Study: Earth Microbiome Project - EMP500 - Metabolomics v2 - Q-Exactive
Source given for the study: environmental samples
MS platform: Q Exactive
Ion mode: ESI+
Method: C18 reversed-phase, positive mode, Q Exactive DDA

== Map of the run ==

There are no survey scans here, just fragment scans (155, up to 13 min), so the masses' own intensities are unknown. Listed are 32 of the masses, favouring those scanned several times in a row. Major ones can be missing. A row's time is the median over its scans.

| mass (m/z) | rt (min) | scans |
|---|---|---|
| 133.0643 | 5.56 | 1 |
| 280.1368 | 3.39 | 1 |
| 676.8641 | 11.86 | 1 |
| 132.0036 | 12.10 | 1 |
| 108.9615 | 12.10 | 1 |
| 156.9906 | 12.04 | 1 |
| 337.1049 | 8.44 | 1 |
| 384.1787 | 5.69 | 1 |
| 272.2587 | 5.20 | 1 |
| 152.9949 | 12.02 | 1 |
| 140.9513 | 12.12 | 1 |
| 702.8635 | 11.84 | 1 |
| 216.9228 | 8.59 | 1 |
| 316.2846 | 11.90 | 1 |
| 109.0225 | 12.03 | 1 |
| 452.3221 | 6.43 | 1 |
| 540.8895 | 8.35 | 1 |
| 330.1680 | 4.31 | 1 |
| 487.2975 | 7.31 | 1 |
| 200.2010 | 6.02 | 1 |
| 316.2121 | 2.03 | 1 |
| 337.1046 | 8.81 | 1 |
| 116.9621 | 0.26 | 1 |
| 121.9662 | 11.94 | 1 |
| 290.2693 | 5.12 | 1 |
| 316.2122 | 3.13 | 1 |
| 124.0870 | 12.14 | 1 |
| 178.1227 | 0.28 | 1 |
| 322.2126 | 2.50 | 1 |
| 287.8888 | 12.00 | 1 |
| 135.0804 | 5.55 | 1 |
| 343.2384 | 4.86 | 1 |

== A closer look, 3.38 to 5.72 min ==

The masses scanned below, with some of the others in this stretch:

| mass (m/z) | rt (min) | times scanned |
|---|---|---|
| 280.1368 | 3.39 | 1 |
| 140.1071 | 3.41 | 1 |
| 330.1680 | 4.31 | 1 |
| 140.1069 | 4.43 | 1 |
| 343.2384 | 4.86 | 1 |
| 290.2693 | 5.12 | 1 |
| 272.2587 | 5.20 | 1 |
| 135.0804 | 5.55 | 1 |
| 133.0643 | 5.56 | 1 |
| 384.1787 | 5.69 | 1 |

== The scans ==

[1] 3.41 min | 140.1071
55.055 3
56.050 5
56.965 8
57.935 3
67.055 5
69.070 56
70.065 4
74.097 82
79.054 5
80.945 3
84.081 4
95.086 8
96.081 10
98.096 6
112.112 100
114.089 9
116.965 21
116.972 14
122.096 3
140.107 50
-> Ion formula C8H14NO+; adduct and structure open.
Peak assignments:
56.050 = C3H6N+ (loss of C5H8O)
67.055 = C5H7+ (loss of C3H7NO)
69.070 = C5H9+ (loss of C3H5NO)
74.097 = C4H12N+ (loss of C4H2O)
79.054 = C6H7+ (loss of C2H7NO)
84.081 = C5H10N+ (loss of C3H4O)
95.086 = C7H11+ (loss of CH3NO)
96.081 = C6H10N+ (loss of C2H4O)
98.096 = C6H12N+ (loss of C2H2O)
112.112 = C7H14N+ (loss of CO)
140.107 = C8H14NO+ precursor

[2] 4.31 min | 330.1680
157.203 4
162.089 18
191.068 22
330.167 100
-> Ion formula C17H25NNaO4+; adduct and structure open.
Peak assignments:
162.089 = C8H13NNaO+
191.068 = C9H12NaO3+
330.167 = C17H25NNaO4+ precursor

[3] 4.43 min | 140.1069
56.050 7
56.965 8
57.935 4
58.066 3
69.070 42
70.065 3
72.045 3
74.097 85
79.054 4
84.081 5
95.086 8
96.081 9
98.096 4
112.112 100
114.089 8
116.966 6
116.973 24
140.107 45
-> Ion formula C8H14NO+; adduct and structure open.
Peak assignments:
56.050 = C3H6N+ (loss of C5H8O)
69.070 = C5H9+ (loss of C3H5NO)
74.097 = C4H12N+ (loss of C4H2O)
79.054 = C6H7+ (loss of C2H7NO)
84.081 = C5H10N+ (loss of C3H4O)
95.086 = C7H11+ (loss of CH3NO)
96.081 = C6H10N+ (loss of C2H4O)
112.112 = C7H14N+ (loss of CO)
140.107 = C8H14NO+ precursor

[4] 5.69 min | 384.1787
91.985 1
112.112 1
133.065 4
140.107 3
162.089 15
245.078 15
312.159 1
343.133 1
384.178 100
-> Likely formula C20H27NO5 ([M+Na]+, ion C20H27NNaO5+).
Peak assignments:
112.112 = C7H14N+
133.065 = C9H9O+
140.107 = C8H14NO+
162.089 = C8H13NNaO+
245.078 = C12H14NaO4+
312.159 = C19H22NO3+
384.178 = C20H27NNaO5+ precursor

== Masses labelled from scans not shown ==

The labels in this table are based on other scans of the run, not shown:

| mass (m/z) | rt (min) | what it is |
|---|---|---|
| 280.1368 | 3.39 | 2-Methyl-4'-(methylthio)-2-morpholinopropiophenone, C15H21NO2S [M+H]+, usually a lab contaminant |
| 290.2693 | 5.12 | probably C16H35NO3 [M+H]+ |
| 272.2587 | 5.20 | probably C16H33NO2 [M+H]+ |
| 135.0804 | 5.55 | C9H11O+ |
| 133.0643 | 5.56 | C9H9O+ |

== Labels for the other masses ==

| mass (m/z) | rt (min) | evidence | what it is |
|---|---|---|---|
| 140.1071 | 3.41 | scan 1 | C8H14NO+ |
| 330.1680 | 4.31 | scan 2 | C17H25NNaO4+ |
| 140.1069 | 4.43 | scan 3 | C8H14NO+ |
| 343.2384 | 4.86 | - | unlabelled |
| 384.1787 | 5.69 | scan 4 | probably C20H27NO5 [M+Na]+ |